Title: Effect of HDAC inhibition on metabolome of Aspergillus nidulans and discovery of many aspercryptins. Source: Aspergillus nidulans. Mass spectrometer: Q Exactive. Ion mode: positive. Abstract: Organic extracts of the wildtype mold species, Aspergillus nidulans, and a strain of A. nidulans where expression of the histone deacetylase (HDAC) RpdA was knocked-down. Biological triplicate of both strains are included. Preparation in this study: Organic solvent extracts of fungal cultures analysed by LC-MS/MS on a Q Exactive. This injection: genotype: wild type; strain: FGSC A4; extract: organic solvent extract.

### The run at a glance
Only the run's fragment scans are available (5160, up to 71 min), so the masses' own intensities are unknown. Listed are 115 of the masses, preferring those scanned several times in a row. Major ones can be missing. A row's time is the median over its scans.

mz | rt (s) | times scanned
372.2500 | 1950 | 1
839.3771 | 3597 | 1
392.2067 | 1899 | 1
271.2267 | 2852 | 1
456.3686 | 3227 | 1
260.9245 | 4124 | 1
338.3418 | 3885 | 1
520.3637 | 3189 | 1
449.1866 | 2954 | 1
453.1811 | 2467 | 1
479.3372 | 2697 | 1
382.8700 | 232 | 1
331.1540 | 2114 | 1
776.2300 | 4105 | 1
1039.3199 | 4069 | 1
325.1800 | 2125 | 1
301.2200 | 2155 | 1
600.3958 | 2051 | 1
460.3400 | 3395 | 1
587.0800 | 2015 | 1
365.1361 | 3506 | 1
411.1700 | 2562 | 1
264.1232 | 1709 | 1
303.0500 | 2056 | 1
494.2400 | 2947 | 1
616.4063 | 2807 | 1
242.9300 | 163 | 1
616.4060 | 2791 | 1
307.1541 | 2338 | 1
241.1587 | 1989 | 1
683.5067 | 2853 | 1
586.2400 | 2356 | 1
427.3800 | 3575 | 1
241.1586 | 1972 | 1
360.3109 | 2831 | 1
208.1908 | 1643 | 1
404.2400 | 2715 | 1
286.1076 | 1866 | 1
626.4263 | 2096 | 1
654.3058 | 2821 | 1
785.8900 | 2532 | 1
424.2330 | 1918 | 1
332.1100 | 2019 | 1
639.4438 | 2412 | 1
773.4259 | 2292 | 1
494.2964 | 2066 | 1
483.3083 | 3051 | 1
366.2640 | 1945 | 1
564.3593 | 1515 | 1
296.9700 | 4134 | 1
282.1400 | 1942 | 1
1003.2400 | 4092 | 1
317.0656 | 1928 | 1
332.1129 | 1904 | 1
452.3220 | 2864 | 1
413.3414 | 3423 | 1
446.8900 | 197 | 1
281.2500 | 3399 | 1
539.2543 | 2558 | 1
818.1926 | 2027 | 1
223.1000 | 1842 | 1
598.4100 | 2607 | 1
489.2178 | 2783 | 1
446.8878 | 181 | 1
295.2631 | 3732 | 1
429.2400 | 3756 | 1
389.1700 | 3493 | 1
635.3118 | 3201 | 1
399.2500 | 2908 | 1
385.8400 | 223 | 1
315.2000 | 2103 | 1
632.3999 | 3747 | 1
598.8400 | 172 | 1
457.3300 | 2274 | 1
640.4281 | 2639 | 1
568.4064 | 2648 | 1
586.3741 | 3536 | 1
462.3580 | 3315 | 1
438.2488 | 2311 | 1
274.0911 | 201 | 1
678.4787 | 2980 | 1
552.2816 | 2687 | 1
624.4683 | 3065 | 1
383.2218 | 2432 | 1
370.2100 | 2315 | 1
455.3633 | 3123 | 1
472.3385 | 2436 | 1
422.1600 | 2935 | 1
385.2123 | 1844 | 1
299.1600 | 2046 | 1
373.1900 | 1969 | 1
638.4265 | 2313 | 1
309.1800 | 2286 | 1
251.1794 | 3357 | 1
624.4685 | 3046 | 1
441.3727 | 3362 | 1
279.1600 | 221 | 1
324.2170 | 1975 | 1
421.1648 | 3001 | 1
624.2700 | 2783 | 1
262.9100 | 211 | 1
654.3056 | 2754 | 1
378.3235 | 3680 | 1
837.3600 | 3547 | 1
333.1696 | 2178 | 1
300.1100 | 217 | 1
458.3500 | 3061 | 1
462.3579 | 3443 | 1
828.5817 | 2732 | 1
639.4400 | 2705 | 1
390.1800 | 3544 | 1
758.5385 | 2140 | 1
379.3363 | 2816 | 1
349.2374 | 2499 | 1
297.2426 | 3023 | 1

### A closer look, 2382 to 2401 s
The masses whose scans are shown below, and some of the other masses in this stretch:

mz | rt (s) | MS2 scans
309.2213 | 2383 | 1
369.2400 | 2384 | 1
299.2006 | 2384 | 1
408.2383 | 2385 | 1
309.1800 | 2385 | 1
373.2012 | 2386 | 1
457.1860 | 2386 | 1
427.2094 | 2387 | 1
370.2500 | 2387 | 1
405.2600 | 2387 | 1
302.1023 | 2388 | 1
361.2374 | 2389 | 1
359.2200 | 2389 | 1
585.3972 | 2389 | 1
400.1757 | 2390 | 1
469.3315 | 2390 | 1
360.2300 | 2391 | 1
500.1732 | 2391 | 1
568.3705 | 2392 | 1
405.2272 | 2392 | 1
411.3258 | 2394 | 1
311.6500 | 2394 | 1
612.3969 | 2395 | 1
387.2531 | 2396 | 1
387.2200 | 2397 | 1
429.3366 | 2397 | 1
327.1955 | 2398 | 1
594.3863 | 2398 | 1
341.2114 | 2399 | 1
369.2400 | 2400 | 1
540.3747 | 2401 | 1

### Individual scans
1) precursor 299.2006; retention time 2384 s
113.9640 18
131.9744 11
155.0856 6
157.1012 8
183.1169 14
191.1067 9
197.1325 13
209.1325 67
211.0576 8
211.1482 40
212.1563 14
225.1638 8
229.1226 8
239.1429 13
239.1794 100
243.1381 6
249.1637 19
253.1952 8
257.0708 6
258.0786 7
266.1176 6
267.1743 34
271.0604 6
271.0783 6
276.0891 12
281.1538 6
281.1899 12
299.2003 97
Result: Composition C20H27O2+; not identified further. Confidence 1.00.
Assigned peaks:
- 155.0856 C12H11+
- 157.1012 C12H13+
- 183.1169 C14H15+
- 191.1067 C12H15O2+
- 197.1325 C15H17+
- 209.1325 C16H17+ loss of C4H10O2
- 211.1482 C16H19+ loss of C4H8O2
- 212.1563 C16H20+•
- 225.1638 C17H21+ loss of C3H6O2
- 229.1226 C15H17O2+ loss of C5H10
- 239.1429 C17H19O+ loss of C3H8O
- 239.1794 C18H23+ loss of C2H4O2
- 243.1381 C16H19O2+ loss of C4H8
- 249.1637 C19H21+
- 253.1952 C19H25+ loss of CH2O2
- 267.1743 C19H23O+ loss of CH4O
- 281.1899 C20H25O+ loss of H2O
- 299.2003 precursor

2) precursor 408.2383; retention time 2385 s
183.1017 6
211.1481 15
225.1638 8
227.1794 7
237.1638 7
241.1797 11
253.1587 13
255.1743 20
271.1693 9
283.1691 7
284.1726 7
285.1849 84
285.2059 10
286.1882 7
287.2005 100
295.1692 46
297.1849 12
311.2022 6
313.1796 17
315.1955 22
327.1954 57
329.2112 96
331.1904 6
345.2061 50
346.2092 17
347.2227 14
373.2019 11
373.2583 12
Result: Likely formula C22H30O6 ([M+NH4]+, ion C22H34NO6+). Confidence 0.93.
Assigned peaks:
- 183.1017 C10H15O3+
- 211.1481 C16H19+
- 225.1638 C17H21+
- 227.1794 C17H23+
- 241.1797 C14H25O3+
- 255.1743 C18H23O+
- 271.1693 C18H23O2+
- 283.1691 C19H23O2+
- 285.1849 C19H25O2+
- 285.2059 C16H29O4+
- 287.2005 C19H27O2+
- 295.1692 C20H23O2+
- 297.1849 C20H25O2+
- 311.2022 C21H27O2+
- 313.1796 C20H25O3+
- 315.1955 C20H27O3+ loss of C2H7NO3
- 327.1954 C21H27O3+
- 329.2112 C21H29O3+ loss of CH5NO3
- 331.1904 C20H27O4+ loss of C2H7NO2
- 345.2061 C21H29O4+ loss of CH5NO2
- 347.2227 C21H31O4+ loss of CH3NO2
- 373.2019 C22H29O5+ loss of H2O + NH3

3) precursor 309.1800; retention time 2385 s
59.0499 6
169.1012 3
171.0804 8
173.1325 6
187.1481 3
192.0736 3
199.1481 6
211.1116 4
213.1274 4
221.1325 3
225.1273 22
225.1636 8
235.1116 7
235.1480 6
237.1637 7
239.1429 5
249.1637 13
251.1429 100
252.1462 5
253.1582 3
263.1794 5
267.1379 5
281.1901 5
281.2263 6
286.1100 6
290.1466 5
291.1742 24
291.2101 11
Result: Likely calcium adduct ion: CaC16H31NS+. Confidence 0.62.

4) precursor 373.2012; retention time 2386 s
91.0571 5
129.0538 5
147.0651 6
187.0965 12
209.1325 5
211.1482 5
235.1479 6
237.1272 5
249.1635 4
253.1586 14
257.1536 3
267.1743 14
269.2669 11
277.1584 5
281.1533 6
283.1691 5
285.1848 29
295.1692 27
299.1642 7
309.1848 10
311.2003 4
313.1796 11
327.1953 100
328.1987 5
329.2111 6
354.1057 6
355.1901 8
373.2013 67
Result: Composition C22H29O5+; not identified further. Confidence 1.00.
Assigned peaks:
- 147.0651 C6H11O4+
- 187.0965 C9H15O4+
- 209.1325 C16H17+
- 211.1482 C16H19+
- 235.1479 C18H19+
- 237.1272 C17H17O+
- 253.1586 C18H21O+
- 267.1743 C19H23O+
- 277.1584 C20H21O+
- 281.1533 C19H21O2+ loss of C3H8O3
- 283.1691 C19H23O2+ loss of C3H6O3
- 285.1848 C19H25O2+ loss of C3H4O3
- 295.1692 C20H23O2+ loss of C2H6O3
- 299.1642 C19H23O3+ loss of C3H6O2
- 309.1848 C21H25O2+ loss of CH2O2 + H2O
- 313.1796 C20H25O3+ loss of C2H4O2
- 327.1953 C21H27O3+ loss of CH2O2
- 329.2111 C21H29O3+ loss of CO2
- 355.1901 C22H27O4+ loss of H2O
- 373.2013 precursor

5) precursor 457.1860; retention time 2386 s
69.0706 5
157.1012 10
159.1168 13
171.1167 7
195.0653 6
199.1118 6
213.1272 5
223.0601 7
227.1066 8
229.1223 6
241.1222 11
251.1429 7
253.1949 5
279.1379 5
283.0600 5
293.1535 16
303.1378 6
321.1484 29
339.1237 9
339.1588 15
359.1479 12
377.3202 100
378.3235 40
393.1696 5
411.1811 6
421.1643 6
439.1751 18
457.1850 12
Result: Composition C25H29O8+; not identified further. Much of the strong signal is not assigned to this ion.

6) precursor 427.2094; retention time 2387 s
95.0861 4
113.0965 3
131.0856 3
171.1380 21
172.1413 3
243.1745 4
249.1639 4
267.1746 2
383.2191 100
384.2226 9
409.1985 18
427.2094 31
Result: Composition C23H32NaO6+; not identified further. This ion alone may not settle the call. Confidence 0.94.
Assigned peaks:
- 171.1380 C10H19O2+
- 243.1745 C17H23O+
- 383.2191 C22H32NaO4+ loss of CO2
- 409.1985 C23H30NaO5+ loss of H2O
- 427.2094 precursor

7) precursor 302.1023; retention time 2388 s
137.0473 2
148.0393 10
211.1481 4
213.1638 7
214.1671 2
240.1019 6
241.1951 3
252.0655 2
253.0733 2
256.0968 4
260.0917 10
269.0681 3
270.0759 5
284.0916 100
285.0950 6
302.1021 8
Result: Ion formula probably C16H16NO5+. This ion alone may not settle the call. Confidence 0.73.
Assigned peaks:
- 148.0393 C8H6NO2+
- 240.1019 C15H14NO2+ loss of CH2O3
- 260.0917 C14H14NO4+ loss of C2H2O
- 270.0759 C15H12NO4+ loss of CH4O
- 284.0916 C16H14NO4+ loss of H2O
- 302.1021 precursor

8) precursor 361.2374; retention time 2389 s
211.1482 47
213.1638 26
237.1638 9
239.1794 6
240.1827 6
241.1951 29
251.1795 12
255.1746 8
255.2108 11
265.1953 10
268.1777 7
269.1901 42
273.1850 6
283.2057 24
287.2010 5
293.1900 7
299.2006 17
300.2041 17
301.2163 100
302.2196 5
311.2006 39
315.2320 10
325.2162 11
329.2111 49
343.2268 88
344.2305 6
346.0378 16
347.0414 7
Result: Composition C22H33O4+; not identified further. Confidence 1.00.
Assigned peaks:
- 211.1482 C16H19+
- 213.1638 C16H21+
- 239.1794 C18H23+
- 241.1951 C18H25+
- 251.1795 C19H23+
- 255.1746 C18H23O+
- 255.2108 C19H27+
- 265.1953 C20H25+
- 269.1901 C19H25O+ loss of C3H8O3
- 273.1850 C18H25O2+ loss of C4H8O2
- 283.2057 C20H27O+ loss of C2H6O3
- 287.2010 C19H27O2+ loss of C3H6O2
- 293.1900 C21H25O+
- 299.2006 C20H27O2+ loss of C2H6O2
- 301.2163 C20H29O2+ loss of C2H4O2
- 311.2006 C21H27O2+
- 315.2320 C21H31O2+ loss of CH2O2
- 325.2162 C22H29O2+ loss of 2 H2O
- 329.2111 C21H29O3+ loss of CH4O
- 343.2268 C22H31O3+ loss of H2O

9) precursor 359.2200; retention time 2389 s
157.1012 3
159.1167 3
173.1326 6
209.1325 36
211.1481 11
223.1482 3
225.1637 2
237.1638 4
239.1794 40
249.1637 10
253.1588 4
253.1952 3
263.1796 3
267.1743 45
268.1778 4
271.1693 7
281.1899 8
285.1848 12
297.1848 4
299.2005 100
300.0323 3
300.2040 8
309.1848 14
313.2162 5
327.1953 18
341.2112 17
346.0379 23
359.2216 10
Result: Composition C22H31O4+; not identified further. Confidence 1.00.
Assigned peaks:
- 173.1326 C13H17+
- 209.1325 C16H17+
- 211.1481 C16H19+
- 237.1638 C18H21+
- 239.1794 C18H23+
- 249.1637 C19H21+
- 253.1588 C18H21O+
- 267.1743 C19H23O+ loss of C3H8O3
- 271.1693 C18H23O2+ loss of C4H8O2
- 281.1899 C20H25O+ loss of C2H6O3
- 285.1848 C19H25O2+ loss of C3H6O2
- 299.2005 C20H27O2+ loss of C2H4O2
- 309.1848 C21H25O2+
- 313.2162 C21H29O2+ loss of CH2O2
- 327.1953 C21H27O3+ loss of CH4O
- 341.2112 C22H29O3+ loss of H2O
- 359.2216 precursor

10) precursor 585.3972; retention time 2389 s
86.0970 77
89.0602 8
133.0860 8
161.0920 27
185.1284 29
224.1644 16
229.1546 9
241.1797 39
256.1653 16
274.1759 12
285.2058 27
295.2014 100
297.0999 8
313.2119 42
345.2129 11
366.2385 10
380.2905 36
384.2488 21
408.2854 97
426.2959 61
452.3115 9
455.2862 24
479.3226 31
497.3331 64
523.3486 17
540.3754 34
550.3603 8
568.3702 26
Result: Likely formula C28H49N5O7 ([M+NH4]+, ion C28H53N6O7+). Confidence 1.00. Likely class: Peptidomimetics.
Assigned peaks:
- 86.0970 C5H12N+
- 161.0920 C6H13N2O3+
- 185.1284 C9H17N2O2+
- 224.1644 C13H22NO2+
- 229.1546 C11H21N2O3+
- 241.1797 C14H25O3+
- 297.0999 C15H13N4O3+
- 345.2129 C15H29N4O5+
- 455.2862 C22H39N4O6+
- 479.3226 C25H43N4O5+
- 497.3331 C25H45N4O6+ loss of C3H8N2O
- 523.3486 C27H47N4O6+ loss of CH6N2O
- 540.3754 C27H50N5O6+ loss of CH3NO
- 550.3603 C28H48N5O6+ loss of H2O + NH3
- 568.3702 C28H50N5O7+ loss of NH3

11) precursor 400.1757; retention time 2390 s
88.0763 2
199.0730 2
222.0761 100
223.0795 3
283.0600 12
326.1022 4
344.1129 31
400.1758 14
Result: Composition C22H26NO6+; not identified further. Confidence 0.99.
Assigned peaks:
- 222.0761 C11H12NO4+
- 283.0600 C16H11O5+
- 344.1129 C18H18NO6+ loss of C4H8
- 400.1758 precursor

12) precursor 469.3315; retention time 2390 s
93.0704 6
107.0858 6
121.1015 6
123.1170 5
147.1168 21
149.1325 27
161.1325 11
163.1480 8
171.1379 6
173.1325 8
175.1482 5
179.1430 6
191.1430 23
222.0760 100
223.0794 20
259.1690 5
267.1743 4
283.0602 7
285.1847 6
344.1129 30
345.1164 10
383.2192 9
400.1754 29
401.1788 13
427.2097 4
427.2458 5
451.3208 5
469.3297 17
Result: Likely formula C28H46O4 ([M+Na]+, ion C28H46NaO4+). Much of the strong signal is not assigned to this ion.

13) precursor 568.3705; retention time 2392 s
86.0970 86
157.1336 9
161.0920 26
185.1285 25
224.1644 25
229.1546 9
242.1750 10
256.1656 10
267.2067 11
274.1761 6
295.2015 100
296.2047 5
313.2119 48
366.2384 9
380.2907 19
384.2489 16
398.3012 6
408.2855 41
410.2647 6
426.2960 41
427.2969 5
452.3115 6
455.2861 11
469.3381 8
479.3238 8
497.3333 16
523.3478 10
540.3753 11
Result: Likely formula C28H49N5O7 ([M+H]+, ion C28H50N5O7+). Confidence 1.00.
Assigned peaks:
- 86.0970 C5H12N+
- 157.1336 C8H17N2O+
- 161.0920 C6H13N2O3+
- 185.1285 C9H17N2O2+
- 224.1644 C13H22NO2+
- 229.1546 C11H21N2O3+
- 242.1750 C13H24NO3+
- 256.1656 C12H22N3O3+
- 267.2067 C15H27N2O2+
- 274.1761 C12H24N3O4+
- 295.2015 C16H27N2O3+
- 366.2384 C19H32N3O4+
- 380.2907 C21H38N3O3+
- 384.2489 C19H34N3O5+
- 398.3012 C21H40N3O4+
- 408.2855 C22H38N3O4+
- 410.2647 C21H36N3O5+
- 426.2960 C22H40N3O5+
- 452.3115 C24H42N3O5+
- 455.2861 C22H39N4O6+
- 469.3381 C24H45N4O5+ loss of C4H5NO2
- 479.3238 C25H43N4O5+ loss of C3H7NO2
- 497.3333 C25H45N4O6+ loss of C3H5NO
- 540.3753 C27H50N5O6+ loss of CO
Chance of each structure for C28H49N5O7 [M+H]+:
- CCCCCCCCC1CC(=O)NCC(=O)NC(C)C(=O)NC(CC(C)C)C(=O)NC(C)C(=O)NC(C)C(=O)O1 (in silico): 8%
- Isariin C, CCCCCCC1CC(=O)NCC(=O)NC(C(C)C)C(=O)NC(CC(C)C)C(=O)NC(C)C(=O)NC(C)C(=O)O1: 5%
- CCCCCCC(C)C1CC(=O)NCC(=O)NC(C)C(=O)NC(CC(C)C)C(=O)NC(C)C(=O)NC(C)C(=O)O1 (in silico): 3%
- none of these: 84%

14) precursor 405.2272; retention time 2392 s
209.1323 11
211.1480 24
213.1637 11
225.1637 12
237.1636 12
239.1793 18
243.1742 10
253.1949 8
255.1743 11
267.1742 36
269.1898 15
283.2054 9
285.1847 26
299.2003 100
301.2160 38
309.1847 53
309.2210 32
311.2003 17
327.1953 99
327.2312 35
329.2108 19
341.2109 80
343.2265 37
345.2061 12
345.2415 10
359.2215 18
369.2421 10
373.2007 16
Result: Composition C23H33O6+; not identified further. Confidence 1.00.
Assigned peaks:
- 209.1323 C16H17+
- 211.1480 C16H19+
- 213.1637 C16H21+
- 225.1637 C17H21+
- 237.1636 C18H21+
- 239.1793 C18H23+
- 243.1742 C17H23O+
- 253.1949 C19H25+
- 255.1743 C18H23O+
- 267.1742 C19H23O+
- 269.1898 C19H25O+
- 283.2054 C20H27O+
- 285.1847 C19H25O2+
- 299.2003 C20H27O2+
- 301.2160 C20H29O2+
- 309.1847 C21H25O2+
- 309.2210 C22H29O+ loss of CH4O5
- 311.2003 C21H27O2+ loss of C2H6O4
- 327.1953 C21H27O3+ loss of C2H6O3
- 329.2108 C21H29O3+ loss of C2H4O3
- 341.2109 C22H29O3+ loss of CH2O2 + H2O
- 343.2265 C22H31O3+ loss of CH2O3
- 345.2061 C21H29O4+ loss of C2H4O2
- 359.2215 C22H31O4+ loss of CH2O2
- 373.2007 C22H29O5+ loss of CH4O

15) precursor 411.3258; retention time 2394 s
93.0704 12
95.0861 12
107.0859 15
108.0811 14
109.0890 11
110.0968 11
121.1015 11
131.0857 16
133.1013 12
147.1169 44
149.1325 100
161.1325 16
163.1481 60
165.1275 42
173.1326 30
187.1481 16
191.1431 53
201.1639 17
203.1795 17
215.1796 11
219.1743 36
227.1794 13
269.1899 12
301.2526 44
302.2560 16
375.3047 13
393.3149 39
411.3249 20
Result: Composition C28H43O2+; not identified further. Confidence 1.00.
Assigned peaks:
- 93.0704 C7H9+
- 95.0861 C7H11+
- 107.0859 C8H11+
- 121.1015 C9H13+
- 131.0857 C10H11+
- 133.1013 C10H13+
- 147.1169 C11H15+
- 149.1325 C11H17+
- 161.1325 C12H17+
- 163.1481 C12H19+
- 165.1275 C11H17O+
- 173.1326 C13H17+
- 187.1481 C14H19+
- 191.1431 C13H19O+
- 201.1639 C15H21+
- 203.1795 C15H23+
- 215.1796 C16H23+
- 219.1743 C15H23O+
- 227.1794 C17H23+
- 269.1899 C19H25O+
- 301.2526 C21H33O+
- 375.3047 C28H39+ loss of 2 H2O
- 393.3149 C28H41O+ loss of H2O
- 411.3249 precursor

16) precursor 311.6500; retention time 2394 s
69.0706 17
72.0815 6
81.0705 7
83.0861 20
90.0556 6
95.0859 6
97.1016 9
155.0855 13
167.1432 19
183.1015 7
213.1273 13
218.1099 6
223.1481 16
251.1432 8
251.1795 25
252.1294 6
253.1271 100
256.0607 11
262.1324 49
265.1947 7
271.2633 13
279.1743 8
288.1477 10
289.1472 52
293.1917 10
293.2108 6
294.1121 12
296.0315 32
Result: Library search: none. No confident formula. By mass alone: 97.1016 C7H13+, 95.0859 C7H11+, 90.0556 C3H8NO2+, 83.0861 C6H11+, 81.0705 C6H9+, 72.0815 C4H10N+, 69.0706 C5H9+.

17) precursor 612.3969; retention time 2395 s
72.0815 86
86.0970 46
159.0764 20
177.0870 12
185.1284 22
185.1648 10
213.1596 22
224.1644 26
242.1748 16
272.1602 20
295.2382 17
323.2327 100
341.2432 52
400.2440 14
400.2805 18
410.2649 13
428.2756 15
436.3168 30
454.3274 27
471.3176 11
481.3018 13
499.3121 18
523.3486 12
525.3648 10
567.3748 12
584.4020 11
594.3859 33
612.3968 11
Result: Likely formula C30H53N5O8 ([M+H]+, ion C30H54N5O8+). Confidence 0.97. Likely class: Peptidomimetics.
Assigned peaks:
- 72.0815 C4H10N+
- 86.0970 C5H12N+
- 159.0764 C6H11N2O3+
- 177.0870 C6H13N2O4+
- 185.1284 C9H17N2O2+
- 185.1648 C10H21N2O+
- 213.1596 C11H21N2O2+
- 224.1644 C13H22NO2+
- 272.1602 C12H22N3O4+
- 295.2382 C17H31N2O2+
- 400.2440 C19H34N3O6+
- 400.2805 C20H38N3O5+
- 410.2649 C21H36N3O5+
- 428.2756 C21H38N3O6+
- 436.3168 C24H42N3O4+
- 454.3274 C24H44N3O5+
- 471.3176 C23H43N4O6+
- 481.3018 C24H41N4O6+
- 499.3121 C24H43N4O7+
- 523.3486 C27H47N4O6+ loss of C3H7NO2
- 525.3648 C27H49N4O6+ loss of C3H5NO2
- 567.3748 C29H51N4O7+ loss of CH3NO
- 584.4020 C29H54N5O7+ loss of CO
- 594.3859 C30H52N5O7+ loss of H2O
- 612.3968 precursor

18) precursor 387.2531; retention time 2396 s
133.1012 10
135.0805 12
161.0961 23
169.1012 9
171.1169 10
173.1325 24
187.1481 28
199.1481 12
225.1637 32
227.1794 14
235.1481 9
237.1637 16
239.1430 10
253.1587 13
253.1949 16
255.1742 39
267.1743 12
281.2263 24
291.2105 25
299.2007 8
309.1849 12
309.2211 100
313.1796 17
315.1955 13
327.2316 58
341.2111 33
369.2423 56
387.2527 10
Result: Composition C24H35O4+; not identified further. Confidence 1.00.
Assigned peaks:
- 133.1012 C10H13+
- 135.0805 C9H11O+
- 161.0961 C11H13O+
- 169.1012 C13H13+
- 171.1169 C13H15+
- 173.1325 C13H17+
- 187.1481 C14H19+
- 199.1481 C15H19+
- 225.1637 C17H21+
- 227.1794 C17H23+
- 237.1637 C18H21+
- 239.1430 C17H19O+
- 253.1587 C18H21O+
- 253.1949 C19H25+
- 255.1742 C18H23O+
- 267.1743 C19H23O+
- 281.2263 C21H29+
- 291.2105 C22H27+
- 299.2007 C20H27O2+ loss of C4H8O2
- 309.1849 C21H25O2+
- 309.2211 C22H29O+ loss of C2H6O3
- 313.1796 C20H25O3+ loss of C4H10O
- 315.1955 C20H27O3+ loss of C4H8O
- 327.2316 C22H31O2+ loss of C2H4O2
- 341.2111 C22H29O3+ loss of C2H6O
- 369.2423 C24H33O3+ loss of H2O
- 387.2527 precursor

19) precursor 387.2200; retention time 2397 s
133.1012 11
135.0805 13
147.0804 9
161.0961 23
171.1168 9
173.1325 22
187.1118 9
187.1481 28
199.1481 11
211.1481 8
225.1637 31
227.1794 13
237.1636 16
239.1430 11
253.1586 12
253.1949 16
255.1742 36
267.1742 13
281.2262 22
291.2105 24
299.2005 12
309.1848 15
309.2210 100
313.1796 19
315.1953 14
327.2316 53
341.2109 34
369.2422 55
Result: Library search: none. No confident formula. By mass alone: 173.1325 C13H17+, 171.1168 C13H15+, 133.1012 C10H13+.

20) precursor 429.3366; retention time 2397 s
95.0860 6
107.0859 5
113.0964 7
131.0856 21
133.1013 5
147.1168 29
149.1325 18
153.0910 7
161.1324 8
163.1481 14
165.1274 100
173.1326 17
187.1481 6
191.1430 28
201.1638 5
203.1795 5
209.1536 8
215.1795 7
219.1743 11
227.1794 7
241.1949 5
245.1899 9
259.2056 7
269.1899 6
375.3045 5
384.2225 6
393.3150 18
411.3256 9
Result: Composition C28H45O3+; not identified further. Confidence 1.00.
Assigned peaks:
- 95.0860 C7H11+
- 107.0859 C8H11+
- 113.0964 C7H13O+
- 131.0856 C10H11+
- 133.1013 C10H13+
- 147.1168 C11H15+
- 149.1325 C11H17+
- 153.0910 C9H13O2+
- 161.1324 C12H17+
- 163.1481 C12H19+
- 165.1274 C11H17O+
- 173.1326 C13H17+
- 187.1481 C14H19+
- 191.1430 C13H19O+
- 201.1638 C15H21+
- 203.1795 C15H23+
- 209.1536 C13H21O2+
- 215.1795 C16H23+
- 219.1743 C15H23O+
- 227.1794 C17H23+
- 241.1949 C18H25+
- 245.1899 C17H25O+
- 259.2056 C18H27O+
- 269.1899 C19H25O+
- 375.3045 C28H39+ loss of 3 H2O
- 393.3150 C28H41O+ loss of 2 H2O
- 411.3256 C28H43O2+ loss of H2O

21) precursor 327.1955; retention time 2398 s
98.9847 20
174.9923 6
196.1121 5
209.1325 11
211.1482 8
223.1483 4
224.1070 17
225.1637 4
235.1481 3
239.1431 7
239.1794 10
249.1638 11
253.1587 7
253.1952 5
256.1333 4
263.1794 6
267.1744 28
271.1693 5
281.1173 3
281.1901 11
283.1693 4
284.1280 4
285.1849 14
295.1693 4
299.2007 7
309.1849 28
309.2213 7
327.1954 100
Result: Composition C21H27O3+; not identified further. Confidence 0.99.
Assigned peaks:
- 209.1325 C16H17+
- 211.1482 C16H19+
- 223.1483 C17H19+
- 225.1637 C17H21+
- 235.1481 C18H19+ loss of C3H8O3
- 239.1431 C17H19O+ loss of C4H8O2
- 239.1794 C18H23+ loss of C3H4O3
- 249.1638 C19H21+ loss of C2H6O3
- 253.1587 C18H21O+ loss of C3H6O2
- 253.1952 C19H25+ loss of C2H2O3
- 263.1794 C20H23+ loss of CH2O2 + H2O
- 267.1744 C19H23O+ loss of C2H4O2
- 271.1693 C18H23O2+ loss of C3H4O
- 281.1901 C20H25O+ loss of CH2O2
- 283.1693 C19H23O2+ loss of C2H4O
- 285.1849 C19H25O2+ loss of C2H2O
- 295.1693 C20H23O2+ loss of CH4O
- 299.2007 C20H27O2+ loss of CO
- 309.1849 C21H25O2+ loss of H2O
- 327.1954 precursor

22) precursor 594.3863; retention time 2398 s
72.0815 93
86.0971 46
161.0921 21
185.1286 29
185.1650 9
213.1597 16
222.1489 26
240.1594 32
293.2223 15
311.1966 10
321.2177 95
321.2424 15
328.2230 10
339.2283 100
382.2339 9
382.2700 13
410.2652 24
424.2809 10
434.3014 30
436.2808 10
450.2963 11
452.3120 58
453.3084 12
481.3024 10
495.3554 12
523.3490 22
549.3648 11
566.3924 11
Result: Likely formula C30H51N5O7 ([M+H]+, ion C30H52N5O7+). Confidence 1.00. Likely class: Peptidomimetics.
Assigned peaks:
- 72.0815 C4H10N+
- 86.0971 C5H12N+
- 161.0921 C6H13N2O3+
- 185.1286 C9H17N2O2+
- 185.1650 C10H21N2O+
- 213.1597 C11H21N2O2+
- 222.1489 C13H20NO2+
- 240.1594 C13H22NO3+
- 293.2223 C17H29N2O2+
- 311.1966 C16H27N2O4+
- 321.2177 C18H29N2O3+
- 321.2424 C20H33O3+
- 328.2230 C16H30N3O4+
- 339.2283 C18H31N2O4+
- 382.2339 C19H32N3O5+
- 382.2700 C20H36N3O4+
- 410.2652 C21H36N3O5+
- 424.2809 C22H38N3O5+
- 434.3014 C24H40N3O4+
- 436.2808 C23H38N3O5+
- 450.2963 C24H40N3O5+
- 452.3120 C24H42N3O5+
- 453.3084 C23H41N4O5+
- 481.3024 C24H41N4O6+
- 495.3554 C26H47N4O5+ loss of C4H5NO2
- 523.3490 C27H47N4O6+ loss of C3H5NO
- 549.3648 C29H49N4O6+ loss of CH3NO
- 566.3924 C29H52N5O6+ loss of CO
Chance of each structure for C30H51N5O7 [M+H]+:
- CCCCCC=CCC1CC(=O)NCC(=O)NC(C(C)C)C(=O)NC(CC(C)C)C(=O)NC(C)C(=O)NC(C)C(=O)O1 (in silico): 12%
- none of these: 88%

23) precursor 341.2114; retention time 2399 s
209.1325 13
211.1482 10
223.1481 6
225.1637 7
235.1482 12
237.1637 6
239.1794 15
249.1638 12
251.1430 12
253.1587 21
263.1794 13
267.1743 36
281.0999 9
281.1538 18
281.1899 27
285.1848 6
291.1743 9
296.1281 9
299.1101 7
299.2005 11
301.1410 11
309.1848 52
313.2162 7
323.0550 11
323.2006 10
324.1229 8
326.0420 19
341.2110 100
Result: Composition C22H29O3+; not identified further. Confidence 1.00.
Assigned peaks:
- 209.1325 C16H17+
- 211.1482 C16H19+
- 223.1481 C17H19+
- 225.1637 C17H21+
- 235.1482 C18H19+
- 237.1637 C18H21+
- 239.1794 C18H23+
- 249.1638 C19H21+ loss of C3H8O3
- 251.1430 C18H19O+ loss of C4H10O2
- 253.1587 C18H21O+ loss of C4H8O2
- 263.1794 C20H23+ loss of C2H6O3
- 267.1743 C19H23O+ loss of C3H6O2
- 281.1538 C19H21O2+ loss of C3H8O
- 281.1899 C20H25O+ loss of C2H4O2
- 285.1848 C19H25O2+ loss of C3H4O
- 291.1743 C21H23O+
- 299.2005 C20H27O2+ loss of C2H2O
- 309.1848 C21H25O2+ loss of CH4O
- 313.2162 C21H29O2+ loss of CO
- 323.2006 C22H27O2+ loss of H2O
- 341.2110 precursor

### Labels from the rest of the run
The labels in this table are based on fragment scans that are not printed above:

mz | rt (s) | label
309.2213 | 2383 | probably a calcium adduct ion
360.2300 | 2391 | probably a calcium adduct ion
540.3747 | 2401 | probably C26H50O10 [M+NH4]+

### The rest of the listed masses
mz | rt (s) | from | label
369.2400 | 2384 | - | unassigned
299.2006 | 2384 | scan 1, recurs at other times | C20H27O2+ (perhaps background, or a peak's tail)
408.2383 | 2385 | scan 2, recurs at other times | probably C22H30O6 [M+NH4]+ (perhaps background, or a peak's tail)
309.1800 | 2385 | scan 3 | probably a calcium adduct ion
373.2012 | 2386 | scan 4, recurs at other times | C22H29O5+ (perhaps background, or a peak's tail)
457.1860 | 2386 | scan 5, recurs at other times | probably C25H29O8+ (the spectrum may be mixed) (perhaps background, or a peak's tail)
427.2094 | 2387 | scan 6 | probably C23H32NaO6+
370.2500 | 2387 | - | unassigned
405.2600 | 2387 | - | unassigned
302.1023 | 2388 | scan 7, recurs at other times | tentatively C16H16NO5+ (perhaps background, or a peak's tail)
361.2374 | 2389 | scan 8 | C22H33O4+
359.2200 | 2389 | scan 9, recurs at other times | C22H31O4+ (perhaps background, or a peak's tail)
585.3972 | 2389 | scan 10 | probably C28H49N5O7 [M+NH4]+
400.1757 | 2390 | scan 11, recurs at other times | C22H26NO6+ (perhaps background, or a peak's tail)
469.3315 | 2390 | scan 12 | probably C28H46O4 [M+Na]+ (the spectrum may be mixed)
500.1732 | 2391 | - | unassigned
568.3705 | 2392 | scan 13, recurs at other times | probably C28H49N5O7 [M+H]+ (perhaps background, or a peak's tail)
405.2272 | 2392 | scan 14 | C23H33O6+
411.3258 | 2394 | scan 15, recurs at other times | C28H43O2+ (perhaps background, or a peak's tail)
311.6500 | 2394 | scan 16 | unassigned
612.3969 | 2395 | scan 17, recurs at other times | probably C30H53N5O8 [M+H]+ (perhaps background, or a peak's tail)
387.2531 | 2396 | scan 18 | C24H35O4+
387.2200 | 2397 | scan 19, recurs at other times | unassigned (perhaps background, or a peak's tail)
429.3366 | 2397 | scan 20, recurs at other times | C28H45O3+ (perhaps background, or a peak's tail)
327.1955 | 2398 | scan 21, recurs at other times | C21H27O3+ (perhaps background, or a peak's tail)
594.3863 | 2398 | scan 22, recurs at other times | probably C30H51N5O7 [M+H]+ (perhaps background, or a peak's tail)
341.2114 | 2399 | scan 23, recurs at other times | C22H29O3+ (perhaps background, or a peak's tail)
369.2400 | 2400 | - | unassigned